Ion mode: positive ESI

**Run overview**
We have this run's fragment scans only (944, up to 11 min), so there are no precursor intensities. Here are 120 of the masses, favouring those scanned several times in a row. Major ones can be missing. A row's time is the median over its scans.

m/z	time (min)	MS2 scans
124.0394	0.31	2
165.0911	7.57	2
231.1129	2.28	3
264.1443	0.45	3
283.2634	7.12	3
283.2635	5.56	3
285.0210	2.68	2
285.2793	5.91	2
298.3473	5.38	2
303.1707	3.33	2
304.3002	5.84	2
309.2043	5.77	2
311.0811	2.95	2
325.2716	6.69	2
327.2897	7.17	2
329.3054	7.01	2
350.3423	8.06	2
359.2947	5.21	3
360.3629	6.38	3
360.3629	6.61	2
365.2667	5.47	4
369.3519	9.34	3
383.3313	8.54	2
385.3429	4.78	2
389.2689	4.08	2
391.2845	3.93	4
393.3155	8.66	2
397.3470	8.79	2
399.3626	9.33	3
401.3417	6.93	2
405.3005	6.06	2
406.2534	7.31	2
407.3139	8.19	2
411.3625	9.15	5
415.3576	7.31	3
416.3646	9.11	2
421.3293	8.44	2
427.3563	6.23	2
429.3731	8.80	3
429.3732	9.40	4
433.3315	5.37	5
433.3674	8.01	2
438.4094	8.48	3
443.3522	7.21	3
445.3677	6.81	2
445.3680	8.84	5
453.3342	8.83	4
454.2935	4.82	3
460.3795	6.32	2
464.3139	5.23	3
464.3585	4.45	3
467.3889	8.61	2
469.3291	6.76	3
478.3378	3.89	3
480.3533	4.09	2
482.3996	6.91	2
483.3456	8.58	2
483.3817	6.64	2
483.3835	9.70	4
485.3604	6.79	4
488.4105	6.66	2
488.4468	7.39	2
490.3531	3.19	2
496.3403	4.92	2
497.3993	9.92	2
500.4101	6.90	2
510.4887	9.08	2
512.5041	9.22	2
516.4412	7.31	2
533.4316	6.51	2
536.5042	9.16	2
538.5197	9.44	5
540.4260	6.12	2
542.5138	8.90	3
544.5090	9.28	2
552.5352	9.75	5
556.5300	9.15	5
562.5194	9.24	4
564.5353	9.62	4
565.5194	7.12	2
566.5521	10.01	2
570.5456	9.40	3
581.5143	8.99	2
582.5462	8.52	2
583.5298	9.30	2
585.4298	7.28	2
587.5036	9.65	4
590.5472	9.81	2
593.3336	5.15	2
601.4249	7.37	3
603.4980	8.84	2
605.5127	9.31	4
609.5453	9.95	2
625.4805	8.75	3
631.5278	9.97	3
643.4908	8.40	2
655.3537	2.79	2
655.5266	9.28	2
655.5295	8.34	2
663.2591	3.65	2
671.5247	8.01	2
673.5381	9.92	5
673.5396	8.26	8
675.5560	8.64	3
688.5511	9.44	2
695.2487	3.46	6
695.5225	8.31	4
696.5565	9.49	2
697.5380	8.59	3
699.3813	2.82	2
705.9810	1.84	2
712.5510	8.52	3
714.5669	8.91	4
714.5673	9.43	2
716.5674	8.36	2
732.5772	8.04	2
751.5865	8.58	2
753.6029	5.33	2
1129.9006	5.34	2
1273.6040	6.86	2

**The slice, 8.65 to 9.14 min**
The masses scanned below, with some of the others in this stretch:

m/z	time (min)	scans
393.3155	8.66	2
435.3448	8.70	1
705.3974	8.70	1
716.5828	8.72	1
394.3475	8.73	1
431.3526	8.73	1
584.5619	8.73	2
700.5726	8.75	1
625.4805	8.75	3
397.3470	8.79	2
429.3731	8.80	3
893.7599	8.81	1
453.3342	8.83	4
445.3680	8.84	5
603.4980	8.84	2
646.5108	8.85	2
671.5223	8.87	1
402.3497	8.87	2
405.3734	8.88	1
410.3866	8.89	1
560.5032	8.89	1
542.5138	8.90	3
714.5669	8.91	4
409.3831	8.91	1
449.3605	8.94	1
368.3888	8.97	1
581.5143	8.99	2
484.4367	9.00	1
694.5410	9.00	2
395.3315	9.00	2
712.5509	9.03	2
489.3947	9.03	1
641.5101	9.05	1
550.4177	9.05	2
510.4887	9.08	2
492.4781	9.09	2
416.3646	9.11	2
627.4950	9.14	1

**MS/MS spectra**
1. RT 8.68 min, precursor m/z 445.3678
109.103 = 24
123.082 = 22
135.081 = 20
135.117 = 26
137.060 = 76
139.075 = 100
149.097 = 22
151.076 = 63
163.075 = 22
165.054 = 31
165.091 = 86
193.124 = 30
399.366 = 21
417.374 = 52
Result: Composition C29H49O3+; not identified further.
Peak formulas, by exact mass:
  417.374 = C28H49O2+
  165.091 = C10H13O2+
  165.054 = C9H9O3+
  163.075 = C10H11O2+
  151.076 = C9H11O2+
  149.097 = C10H13O+
  139.075 = C8H11O2+
  137.060 = C8H9O2+
  135.117 = C10H15+
  135.081 = C9H11O+

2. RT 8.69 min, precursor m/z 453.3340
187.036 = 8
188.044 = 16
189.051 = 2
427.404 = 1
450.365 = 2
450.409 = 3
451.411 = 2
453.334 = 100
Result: Best ion formula, uncertain: C28H46NaO3+. Another ion of the same compound would help confirm this.
Peak formulas, by exact mass:
  453.334 = C28H46NaO3+ precursor
  188.044 = C9H9NaO3+•
  187.036 = C9H8NaO3+

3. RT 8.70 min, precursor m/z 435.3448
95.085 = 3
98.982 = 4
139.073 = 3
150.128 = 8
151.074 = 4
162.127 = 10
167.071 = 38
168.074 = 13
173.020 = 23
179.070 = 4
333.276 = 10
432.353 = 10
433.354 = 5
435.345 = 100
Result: Low-mass fragments fit 162.127 C11H16N+.

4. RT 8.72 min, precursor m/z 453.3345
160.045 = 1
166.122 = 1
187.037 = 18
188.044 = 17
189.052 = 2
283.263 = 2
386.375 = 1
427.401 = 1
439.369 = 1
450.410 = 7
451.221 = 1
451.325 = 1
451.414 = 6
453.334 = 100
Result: Best ion formula, uncertain: C28H46NaO3+. Another ion of the same compound would help confirm this.
Peak formulas, by exact mass:
  453.334 = C28H46NaO3+ precursor
  283.263 = C18H35O2+
  189.052 = C9H10NaO3+
  188.044 = C9H9NaO3+•
  187.037 = C9H8NaO3+

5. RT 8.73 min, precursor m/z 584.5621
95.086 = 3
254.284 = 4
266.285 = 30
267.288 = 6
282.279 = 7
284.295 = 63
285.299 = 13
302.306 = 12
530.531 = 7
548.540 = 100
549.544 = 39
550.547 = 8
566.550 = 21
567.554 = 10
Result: Tentatively the lipid Cer 36:0;O3 (C36H73NO4, [M+H]+).
Peak formulas, by exact mass:
  566.550 = C36H72NO3+
  548.540 = C36H70NO2+
  530.531 = C36H68NO+
  302.306 = C18H40NO2+
  284.295 = C18H38NO+
  282.279 = C18H36NO+
  266.285 = C18H36N+

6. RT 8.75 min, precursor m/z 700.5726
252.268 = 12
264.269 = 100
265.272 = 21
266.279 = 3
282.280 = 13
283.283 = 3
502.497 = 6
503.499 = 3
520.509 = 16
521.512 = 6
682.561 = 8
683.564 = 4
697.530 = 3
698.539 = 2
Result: Level 3: HexCer 18:1;O2/16:0 | C40H77NO8 | [M+H]+. Double-bond positions are not determined.
Peak formulas, by exact mass:
  682.561 = C40H76NO7+
  520.509 = C34H66NO2+
  282.280 = C18H36NO+
  264.269 = C18H34N+
  252.268 = C17H34N+

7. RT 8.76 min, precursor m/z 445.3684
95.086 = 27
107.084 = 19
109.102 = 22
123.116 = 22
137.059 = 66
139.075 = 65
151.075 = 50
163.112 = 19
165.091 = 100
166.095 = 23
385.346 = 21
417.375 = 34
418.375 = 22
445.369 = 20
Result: Best ion formula, uncertain: C29H49O3+. Likely class: Prenol lipids.
Peak formulas, by exact mass:
  445.369 = C29H49O3+ precursor
  385.346 = C27H45O+
  165.091 = C10H13O2+
  163.112 = C11H15O+
  151.075 = C9H11O2+
  139.075 = C8H11O2+
  123.116 = C9H15+
  109.102 = C8H13+
  95.086 = C7H11+

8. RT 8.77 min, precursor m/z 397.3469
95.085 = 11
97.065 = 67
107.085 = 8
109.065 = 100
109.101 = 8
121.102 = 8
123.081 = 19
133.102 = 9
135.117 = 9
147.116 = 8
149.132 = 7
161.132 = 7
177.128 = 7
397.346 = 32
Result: C28H45O+; most likely C28H44O as [M+H]+. No structure assigned. Likely class: Steroids and steroid derivatives.
Peak formulas, by exact mass:
  177.128 = C12H17O+
  161.132 = C12H17+
  149.132 = C11H17+
  147.116 = C11H15+
  135.117 = C10H15+
  133.102 = C10H13+
  123.081 = C8H11O+
  121.102 = C9H13+
  109.101 = C8H13+
  109.065 = C7H9O+
  107.085 = C8H11+
  97.065 = C6H9O+
  95.085 = C7H11+

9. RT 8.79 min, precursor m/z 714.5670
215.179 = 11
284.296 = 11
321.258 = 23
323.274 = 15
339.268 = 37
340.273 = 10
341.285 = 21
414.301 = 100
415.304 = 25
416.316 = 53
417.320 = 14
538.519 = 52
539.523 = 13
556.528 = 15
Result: Best ion formula, uncertain: C44H76NO6+.
Chance of each structure for C44H75NO6 [M+H]+:
  CCCCCCCCC=CCCCCCCCC(=O)OC1CCC2(C)C(CCC3C2CC(O)C2(C)C(C(C)CCC(=O)NCC(=O)O)CCC32)C1 (in silico), p=0.08
  CCCCCCC(O)CC=CCCCCCCCC(=O)OC1CCC2(C)C(CCC3C2CCC2(C)C(C(C)CCC(=O)NCC(=O)O)CCC32)C1 (in silico), p=0.06
  something else, p=0.86
Peak formulas, by exact mass:
  538.519 = C34H68NO3+
  416.316 = C26H42NO3+
  414.301 = C26H40NO3+
  341.285 = C24H37O+
  339.268 = C24H35O+
  323.274 = C24H35+
  321.258 = C24H33+
  284.296 = C18H38NO+
  215.179 = C16H23+

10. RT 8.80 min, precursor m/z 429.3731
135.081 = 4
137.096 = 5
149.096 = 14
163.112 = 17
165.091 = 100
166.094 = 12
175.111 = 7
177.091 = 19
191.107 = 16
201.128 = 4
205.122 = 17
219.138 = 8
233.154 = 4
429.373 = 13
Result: C29H49O2+; most likely C29H48O2 as [M+H]+. No structure assigned. Likely class: Prenol lipids.
Peak formulas, by exact mass:
  429.373 = C29H49O2+ precursor
  233.154 = C15H21O2+
  219.138 = C14H19O2+
  205.122 = C13H17O2+
  201.128 = C14H17O+
  191.107 = C12H15O2+
  177.091 = C11H13O2+
  175.111 = C12H15O+
  165.091 = C10H13O2+
  163.112 = C11H15O+
  149.096 = C10H13O+
  137.096 = C9H13O+

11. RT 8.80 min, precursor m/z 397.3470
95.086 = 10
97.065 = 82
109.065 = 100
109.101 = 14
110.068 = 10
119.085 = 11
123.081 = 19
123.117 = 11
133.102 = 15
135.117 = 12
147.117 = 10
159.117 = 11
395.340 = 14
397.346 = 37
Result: C28H45O+; most likely C28H44O as [M+H]+. No structure assigned. Likely class: Steroids and steroid derivatives.
Peak formulas, by exact mass:
  159.117 = C12H15+
  147.117 = C11H15+
  135.117 = C10H15+
  133.102 = C10H13+
  123.117 = C9H15+
  123.081 = C8H11O+
  119.085 = C9H11+
  109.101 = C8H13+
  109.065 = C7H9O+
  97.065 = C6H9O+
  95.086 = C7H11+

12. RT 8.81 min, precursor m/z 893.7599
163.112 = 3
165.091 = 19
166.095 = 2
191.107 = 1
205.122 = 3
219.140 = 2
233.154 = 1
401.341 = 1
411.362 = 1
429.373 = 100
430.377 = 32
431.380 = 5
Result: Composition C58H101O6+; not identified further.
Peak formulas, by exact mass:
  429.373 = C29H49O2+
  165.091 = C10H13O2+

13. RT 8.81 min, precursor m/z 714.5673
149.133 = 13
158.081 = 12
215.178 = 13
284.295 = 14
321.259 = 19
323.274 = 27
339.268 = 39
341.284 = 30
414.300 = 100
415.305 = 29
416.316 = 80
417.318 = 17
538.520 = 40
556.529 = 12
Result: Best ion formula, uncertain: C44H76NO6+.
Chance of each structure for C44H75NO6 [M+H]+:
  CCCCCCC(O)CC=CCCCCCCCC(=O)OC1CCC2(C)C(CCC3C2CCC2(C)C(C(C)CCC(=O)NCC(=O)O)CCC32)C1 (in silico), p=0.08
  CCCCCCC(O)CC=CCCCCCCCC(=O)OC1CC2C(CCC3CCCCC32C)C2CCC(C(C)CCC(=O)NCC(=O)O)C12C (in silico), p=0.03
  something else, p=0.89
Peak formulas, by exact mass:
  556.529 = C34H70NO4+
  538.520 = C34H68NO3+
  416.316 = C26H42NO3+
  414.300 = C26H40NO3+
  341.284 = C24H37O+
  339.268 = C24H35O+
  323.274 = C24H35+
  321.259 = C24H33+
  284.295 = C18H38NO+
  158.081 = C7H12NO3+
  149.133 = C11H17+

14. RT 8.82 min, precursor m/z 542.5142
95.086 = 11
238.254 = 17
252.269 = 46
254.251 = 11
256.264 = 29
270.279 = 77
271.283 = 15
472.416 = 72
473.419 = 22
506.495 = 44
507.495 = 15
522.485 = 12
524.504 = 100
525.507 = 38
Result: C33H68NO4+; most likely C33H67NO4 as [M+H]+. No structure assigned. Likely class: Sphingolipids.
Peak formulas, by exact mass:
  524.504 = C33H66NO3+
  506.495 = C33H64NO2+
  270.279 = C17H36NO+
  256.264 = C16H34NO+
  252.269 = C17H34N+
  238.254 = C16H32N+
  95.086 = C7H11+

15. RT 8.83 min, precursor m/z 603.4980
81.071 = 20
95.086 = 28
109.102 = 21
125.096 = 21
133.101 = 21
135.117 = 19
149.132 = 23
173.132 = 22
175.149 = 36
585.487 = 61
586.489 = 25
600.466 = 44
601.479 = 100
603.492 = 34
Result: Best ion formula, uncertain: C36H68NaO5+. A better scan would help confirm this.
Chance of each structure for C36H68O5 [M+Na]+:
  [(Z,12R)-12-hydroxyoctadec-9-enoyl] 12-hydroxyoctadecanoate, CCCCCCC(O)CC=CCCCCCCCC(=O)OC(=O)CCCCCCCCCCC(O)CCCCCC, p=0.11
  12-(12-hydroxyoctadecanoyloxy)octadec-9-enoic acid, CCCCCCC(O)CCCCCCCCCCC(=O)OC(CC=CCCCCCCCC(=O)O)CCCCCC, p=0.06
  something else, p=0.83
Peak formulas, by exact mass:
  603.492 = C36H68NaO5+ precursor
  585.487 = C36H66NaO4+
  175.149 = C13H19+
  173.132 = C13H17+
  149.132 = C11H17+
  135.117 = C10H15+
  133.101 = C10H13+
  125.096 = C8H13O+
  109.102 = C8H13+
  95.086 = C7H11+
  81.071 = C6H9+

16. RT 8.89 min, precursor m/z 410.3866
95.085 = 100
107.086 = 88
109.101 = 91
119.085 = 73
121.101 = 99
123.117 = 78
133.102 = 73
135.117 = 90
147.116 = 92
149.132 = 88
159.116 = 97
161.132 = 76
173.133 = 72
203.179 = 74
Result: Low-mass fragments fit 173.133 C13H17+, 161.132 C12H17+, 159.116 C12H15+, 149.132 C11H17+, 135.117 C10H15+, 133.102 C10H13+, 123.117 C9H15+, 121.101 C9H13+, 119.085 C9H11+, 109.101 C8H13+, 107.086 C8H11+, 95.085 C7H11+.

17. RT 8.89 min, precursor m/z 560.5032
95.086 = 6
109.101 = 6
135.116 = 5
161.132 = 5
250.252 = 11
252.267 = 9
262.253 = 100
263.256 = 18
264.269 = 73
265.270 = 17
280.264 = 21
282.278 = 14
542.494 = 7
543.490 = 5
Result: C36H66NO3+; most likely C36H65NO3 as [M+H]+. No structure assigned.
Peak formulas, by exact mass:
  542.494 = C36H64NO2+
  282.278 = C18H36NO+
  280.264 = C18H34NO+
  264.269 = C18H34N+
  262.253 = C18H32N+
  161.132 = C12H17+
  135.116 = C10H15+
  109.101 = C8H13+
  95.086 = C7H11+

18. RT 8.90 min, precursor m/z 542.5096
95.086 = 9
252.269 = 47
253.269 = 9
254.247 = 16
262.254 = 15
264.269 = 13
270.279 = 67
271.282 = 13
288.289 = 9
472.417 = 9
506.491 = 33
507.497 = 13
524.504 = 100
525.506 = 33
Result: Low-mass fragments fit 95.086 C7H11+.

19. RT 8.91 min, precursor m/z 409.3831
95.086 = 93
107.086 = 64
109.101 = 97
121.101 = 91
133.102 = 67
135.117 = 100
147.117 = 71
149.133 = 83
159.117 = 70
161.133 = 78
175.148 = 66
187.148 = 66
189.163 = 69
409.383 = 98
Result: Best ion formula, uncertain: C30H49+. The call may need more than this one scan.
Peak formulas, by exact mass:
  409.383 = C30H49+ precursor
  189.163 = C14H21+
  187.148 = C14H19+
  175.148 = C13H19+
  161.133 = C12H17+
  159.117 = C12H15+
  149.133 = C11H17+
  147.117 = C11H15+
  135.117 = C10H15+
  133.102 = C10H13+
  121.101 = C9H13+
  109.101 = C8H13+
  107.086 = C8H11+
  95.086 = C7H11+

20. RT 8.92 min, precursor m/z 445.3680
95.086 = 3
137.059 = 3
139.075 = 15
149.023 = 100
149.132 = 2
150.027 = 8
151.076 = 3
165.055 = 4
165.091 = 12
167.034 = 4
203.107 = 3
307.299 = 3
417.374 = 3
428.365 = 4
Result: Best ion formula, uncertain: C29H49O3+.
Peak formulas, by exact mass:
  165.091 = C10H13O2+
  149.023 = C8H5O3+
  139.075 = C8H11O2+

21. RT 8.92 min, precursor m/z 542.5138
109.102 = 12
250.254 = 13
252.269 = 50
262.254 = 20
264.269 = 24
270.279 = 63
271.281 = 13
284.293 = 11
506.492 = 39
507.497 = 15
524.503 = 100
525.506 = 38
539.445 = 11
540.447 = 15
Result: C33H68NO4+; most likely C33H67NO4 as [M+H]+. No structure assigned. Likely class: Sphingolipids.
Peak formulas, by exact mass:
  524.503 = C33H66NO3+
  270.279 = C17H36NO+
  264.269 = C18H34N+
  262.254 = C18H32N+
  252.269 = C17H34N+
  109.102 = C8H13+

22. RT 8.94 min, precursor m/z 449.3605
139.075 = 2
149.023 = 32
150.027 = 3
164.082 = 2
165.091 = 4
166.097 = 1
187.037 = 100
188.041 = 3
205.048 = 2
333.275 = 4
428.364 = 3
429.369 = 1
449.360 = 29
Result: Formula candidates: C26H50NaO4+, score 0.13.

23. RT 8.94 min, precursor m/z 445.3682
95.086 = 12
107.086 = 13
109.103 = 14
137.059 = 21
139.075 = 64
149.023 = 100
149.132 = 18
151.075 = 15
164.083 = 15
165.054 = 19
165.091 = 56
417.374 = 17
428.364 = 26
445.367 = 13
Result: Best ion formula, uncertain: C29H49O3+.
Peak formulas, by exact mass:
  445.367 = C29H49O3+ precursor
  428.364 = C29H48O2+•
  417.374 = C28H49O2+
  165.091 = C10H13O2+
  165.054 = C9H9O3+
  164.083 = C10H12O2+•
  151.075 = C9H11O2+
  149.132 = C11H17+
  149.023 = C8H5O3+
  139.075 = C8H11O2+
  107.086 = C8H11+
  95.086 = C7H11+

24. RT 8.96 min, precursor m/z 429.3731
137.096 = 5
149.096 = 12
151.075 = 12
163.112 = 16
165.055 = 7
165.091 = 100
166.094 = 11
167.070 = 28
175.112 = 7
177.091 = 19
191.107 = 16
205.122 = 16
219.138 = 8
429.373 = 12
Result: Best ion formula, uncertain: C29H49O2+.
Peak formulas, by exact mass:
  429.373 = C29H49O2+ precursor
  219.138 = C14H19O2+
  205.122 = C13H17O2+
  191.107 = C12H15O2+
  177.091 = C11H13O2+
  175.112 = C12H15O+
  165.091 = C10H13O2+
  163.112 = C11H15O+
  151.075 = C9H11O2+
  149.096 = C10H13O+
  137.096 = C9H13O+

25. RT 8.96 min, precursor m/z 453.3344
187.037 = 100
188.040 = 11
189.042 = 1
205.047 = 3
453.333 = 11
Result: Best ion formula, uncertain: C28H46NaO3+.
Chance of each structure for C28H46O3 [M+Na]+:
  Cc1c(O)cc2c(c1C=O)OC(C)(CCCC(C)CCCC(C)CCCC(C)C)CC2, p=0.11
  Cc1cc(O)c(C=O)c2c1OC(C)(CCCC(C)CCCC(C)CCCC(C)C)CC2, p=0.10
  CC(=O)c1c(O)ccc2c1OC(C)(CCCC(C)CCCC(C)CCCC(C)C)CC2, p=0.06
  CC(=O)c1cc2c(cc1O)OC(C)(CCCC(C)CCCC(C)CCCC(C)C)CC2, p=0.04
  something else, p=0.69
Peak formulas, by exact mass:
  453.333 = C28H46NaO3+ precursor
  187.037 = C9H8NaO3+

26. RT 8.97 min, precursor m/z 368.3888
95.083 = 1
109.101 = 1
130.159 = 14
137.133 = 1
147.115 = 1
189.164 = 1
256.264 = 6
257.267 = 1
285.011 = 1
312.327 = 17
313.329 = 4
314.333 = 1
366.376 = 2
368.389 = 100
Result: C24H50NO+; most likely C24H49NO as [M+H]+. No structure assigned.

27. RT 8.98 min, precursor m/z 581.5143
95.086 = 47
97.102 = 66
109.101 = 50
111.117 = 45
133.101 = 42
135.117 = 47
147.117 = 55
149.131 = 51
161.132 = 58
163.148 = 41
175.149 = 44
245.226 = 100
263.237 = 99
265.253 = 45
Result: C36H69O5+; most likely C36H68O5 as [M+H]+. No structure assigned.
Chance of each structure for C36H68O5 [M+H]+:
  12-(12-hydroxyoctadecanoyloxy)octadec-9-enoic acid, CCCCCCC(O)CCCCCCCCCCC(=O)OC(CC=CCCCCCCCC(=O)O)CCCCCC, p=0.16
  [(Z,12R)-12-hydroxyoctadec-9-enoyl] 12-hydroxyoctadecanoate, CCCCCCC(O)CC=CCCCCCCCC(=O)OC(=O)CCCCCCCCCCC(O)CCCCCC, p=0.07
  something else, p=0.77
Peak formulas, by exact mass:
  265.253 = C18H33O+
  263.237 = C18H31O+
  245.226 = C18H29+
  175.149 = C13H19+
  163.148 = C12H19+
  161.132 = C12H17+
  147.117 = C11H15+
  135.117 = C10H15+
  133.101 = C10H13+
  111.117 = C8H15+
  109.101 = C8H13+
  97.102 = C7H13+
  95.086 = C7H11+

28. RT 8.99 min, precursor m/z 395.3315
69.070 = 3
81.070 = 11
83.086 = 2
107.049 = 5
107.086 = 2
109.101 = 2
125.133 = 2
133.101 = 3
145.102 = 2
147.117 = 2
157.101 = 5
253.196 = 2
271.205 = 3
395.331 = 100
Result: Ion C28H43O+; neutral C28H42O, RDBE 8; structure open.
Peak formulas, by exact mass:
  395.331 = C28H43O+ precursor
  271.205 = C19H27O+
  253.196 = C19H25+
  157.101 = C12H13+
  147.117 = C11H15+
  145.102 = C11H13+
  133.101 = C10H13+
  125.133 = C9H17+
  109.101 = C8H13+
  107.086 = C8H11+
  107.049 = C7H7O+
  83.086 = C6H11+
  81.070 = C6H9+
  69.070 = C5H9+

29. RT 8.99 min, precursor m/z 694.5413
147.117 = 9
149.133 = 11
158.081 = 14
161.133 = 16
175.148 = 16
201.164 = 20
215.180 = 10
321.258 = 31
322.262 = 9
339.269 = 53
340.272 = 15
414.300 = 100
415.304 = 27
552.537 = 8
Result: Tentatively CCCCCC=CCC=CCCCCCCCC(=O)OC1CCC2(C)C(CCC3C2CC(O)C2(C)C(C(C)CCC(=O)NCC(=O)O)CCC32)C1 or a related isomer (C44H73NO6, [M+H-H2O]+).
Peak formulas, by exact mass:
  414.300 = C26H40NO3+
  339.269 = C24H35O+
  321.258 = C24H33+
  215.180 = C16H23+
  201.164 = C15H21+
  175.148 = C13H19+
  161.133 = C12H17+
  158.081 = C7H12NO3+
  149.133 = C11H17+
  147.117 = C11H15+

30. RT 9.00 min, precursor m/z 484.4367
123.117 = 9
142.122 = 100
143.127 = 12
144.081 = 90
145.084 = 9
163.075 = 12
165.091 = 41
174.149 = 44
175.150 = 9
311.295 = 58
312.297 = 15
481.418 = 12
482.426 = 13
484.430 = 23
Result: Best ion formula, uncertain: C29H58NO4+.
Peak formulas, by exact mass:
  311.295 = C20H39O2+
  174.149 = C9H20NO2+
  165.091 = C10H13O2+
  163.075 = C10H11O2+
  144.081 = C10H10N+
  142.122 = C8H16NO+
  123.117 = C9H15+

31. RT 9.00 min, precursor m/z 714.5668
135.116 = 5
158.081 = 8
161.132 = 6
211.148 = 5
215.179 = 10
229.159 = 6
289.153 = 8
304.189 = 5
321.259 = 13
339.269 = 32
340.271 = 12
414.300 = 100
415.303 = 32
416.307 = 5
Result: C44H76NO6+; most likely C44H75NO6 as [M+H]+. No structure assigned. Likely class: Steroids and steroid derivatives.
Chance of each structure for C44H75NO6 [M+H]+:
  CCCCCCCCC=CCCCCCCCC(=O)OC1CCC2(C)C(CCC3C2CC(O)C2(C)C(C(C)CCC(=O)NCC(=O)O)CCC32)C1 (in silico), p=0.14
  something else, p=0.86
Peak formulas, by exact mass:
  414.300 = C26H40NO3+
  339.269 = C24H35O+
  321.259 = C24H33+
  229.159 = C16H21O+
  215.179 = C16H23+
  211.148 = C16H19+
  161.132 = C12H17+
  158.081 = C7H12NO3+
  135.116 = C10H15+

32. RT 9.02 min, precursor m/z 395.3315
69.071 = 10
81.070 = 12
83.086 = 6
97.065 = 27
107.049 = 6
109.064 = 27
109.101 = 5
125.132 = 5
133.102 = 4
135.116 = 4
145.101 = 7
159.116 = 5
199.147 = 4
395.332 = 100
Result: Best ion formula, uncertain: C28H43O+. The call may need more than this one scan.
Peak formulas, by exact mass:
  395.332 = C28H43O+ precursor
  199.147 = C15H19+
  145.101 = C11H13+
  135.116 = C10H15+
  133.102 = C10H13+
  125.132 = C9H17+
  109.101 = C8H13+
  109.064 = C7H9O+
  107.049 = C7H7O+
  97.065 = C6H9O+
  83.086 = C6H11+
  81.070 = C6H9+

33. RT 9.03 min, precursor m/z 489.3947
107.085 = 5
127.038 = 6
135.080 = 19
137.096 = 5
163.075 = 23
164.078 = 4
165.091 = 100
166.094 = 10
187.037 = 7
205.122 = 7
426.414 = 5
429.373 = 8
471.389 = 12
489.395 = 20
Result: Composition C31H53O4+; not identified further. Likely class: Prenol lipids.
Peak formulas, by exact mass:
  489.395 = C31H53O4+ precursor
  429.373 = C29H49O2+
  205.122 = C13H17O2+
  165.091 = C10H13O2+
  163.075 = C10H11O2+
  137.096 = C9H13O+
  135.080 = C9H11O+
  107.085 = C8H11+

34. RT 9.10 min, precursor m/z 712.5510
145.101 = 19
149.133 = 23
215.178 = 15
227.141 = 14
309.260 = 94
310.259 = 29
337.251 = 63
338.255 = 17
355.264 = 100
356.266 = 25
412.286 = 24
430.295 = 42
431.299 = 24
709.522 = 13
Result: C44H74NO6+; most likely C44H73NO6 as [M+H]+. No structure assigned.

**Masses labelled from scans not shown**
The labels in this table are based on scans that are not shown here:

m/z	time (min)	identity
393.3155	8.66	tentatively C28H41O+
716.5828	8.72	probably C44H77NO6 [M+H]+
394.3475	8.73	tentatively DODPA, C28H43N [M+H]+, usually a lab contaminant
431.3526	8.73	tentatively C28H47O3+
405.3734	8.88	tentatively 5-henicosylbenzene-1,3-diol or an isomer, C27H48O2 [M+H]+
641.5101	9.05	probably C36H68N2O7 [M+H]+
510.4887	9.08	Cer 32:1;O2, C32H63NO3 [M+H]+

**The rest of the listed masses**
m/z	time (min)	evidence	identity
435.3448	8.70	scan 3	unassigned
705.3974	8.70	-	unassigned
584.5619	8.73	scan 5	tentatively Cer 36:0;O3, C36H73NO4 [M+H]+
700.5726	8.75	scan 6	HexCer 18:1;O2/16:0, C40H77NO8 [M+H]+
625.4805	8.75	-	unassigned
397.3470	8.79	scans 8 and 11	probably C28H44O [M+H]+
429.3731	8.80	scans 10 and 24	probably C29H48O2 [M+H]+
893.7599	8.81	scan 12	C58H101O6+
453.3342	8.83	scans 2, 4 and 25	tentatively C28H46NaO3+
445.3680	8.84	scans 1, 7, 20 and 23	C29H49O3+
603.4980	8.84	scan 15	tentatively C36H68NaO5+
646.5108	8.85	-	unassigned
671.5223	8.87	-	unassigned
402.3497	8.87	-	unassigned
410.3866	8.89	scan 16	unassigned
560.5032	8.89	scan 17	probably C36H65NO3 [M+H]+
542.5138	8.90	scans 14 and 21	probably C33H67NO4 [M+H]+
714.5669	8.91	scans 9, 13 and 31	probably C44H75NO6 [M+H]+
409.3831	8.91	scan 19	tentatively C30H49+
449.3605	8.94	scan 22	unassigned
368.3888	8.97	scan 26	probably C24H49NO [M+H]+
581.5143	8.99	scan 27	probably C36H68O5 [M+H]+
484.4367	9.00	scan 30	tentatively C29H58NO4+
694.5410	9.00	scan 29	tentatively CCCCCC=CCC=CCCCCCCCC(=O)OC1CCC2(C)C(CCC3C2CC(O)C2(C)C(C(C)CCC(=O)NCC(=O)O)CCC32)C1 or an isomer, C44H73NO6 [M+H-H2O]+
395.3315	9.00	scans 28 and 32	C28H43O+
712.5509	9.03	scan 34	probably C44H73NO6 [M+H]+
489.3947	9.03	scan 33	C31H53O4+
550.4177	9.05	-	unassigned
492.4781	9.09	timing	probably [M+H-H2O]+ of the molecule that gives 510.4887 (Cer 32:1;O2)
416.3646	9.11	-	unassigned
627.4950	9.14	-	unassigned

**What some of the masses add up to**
- At 9.08 min, 2 masses probably come from one molecule, Cer 32:1;O2 (C32H63NO3): 510.4887 [M+H]+ and 492.4781 [M+H-H2O]+.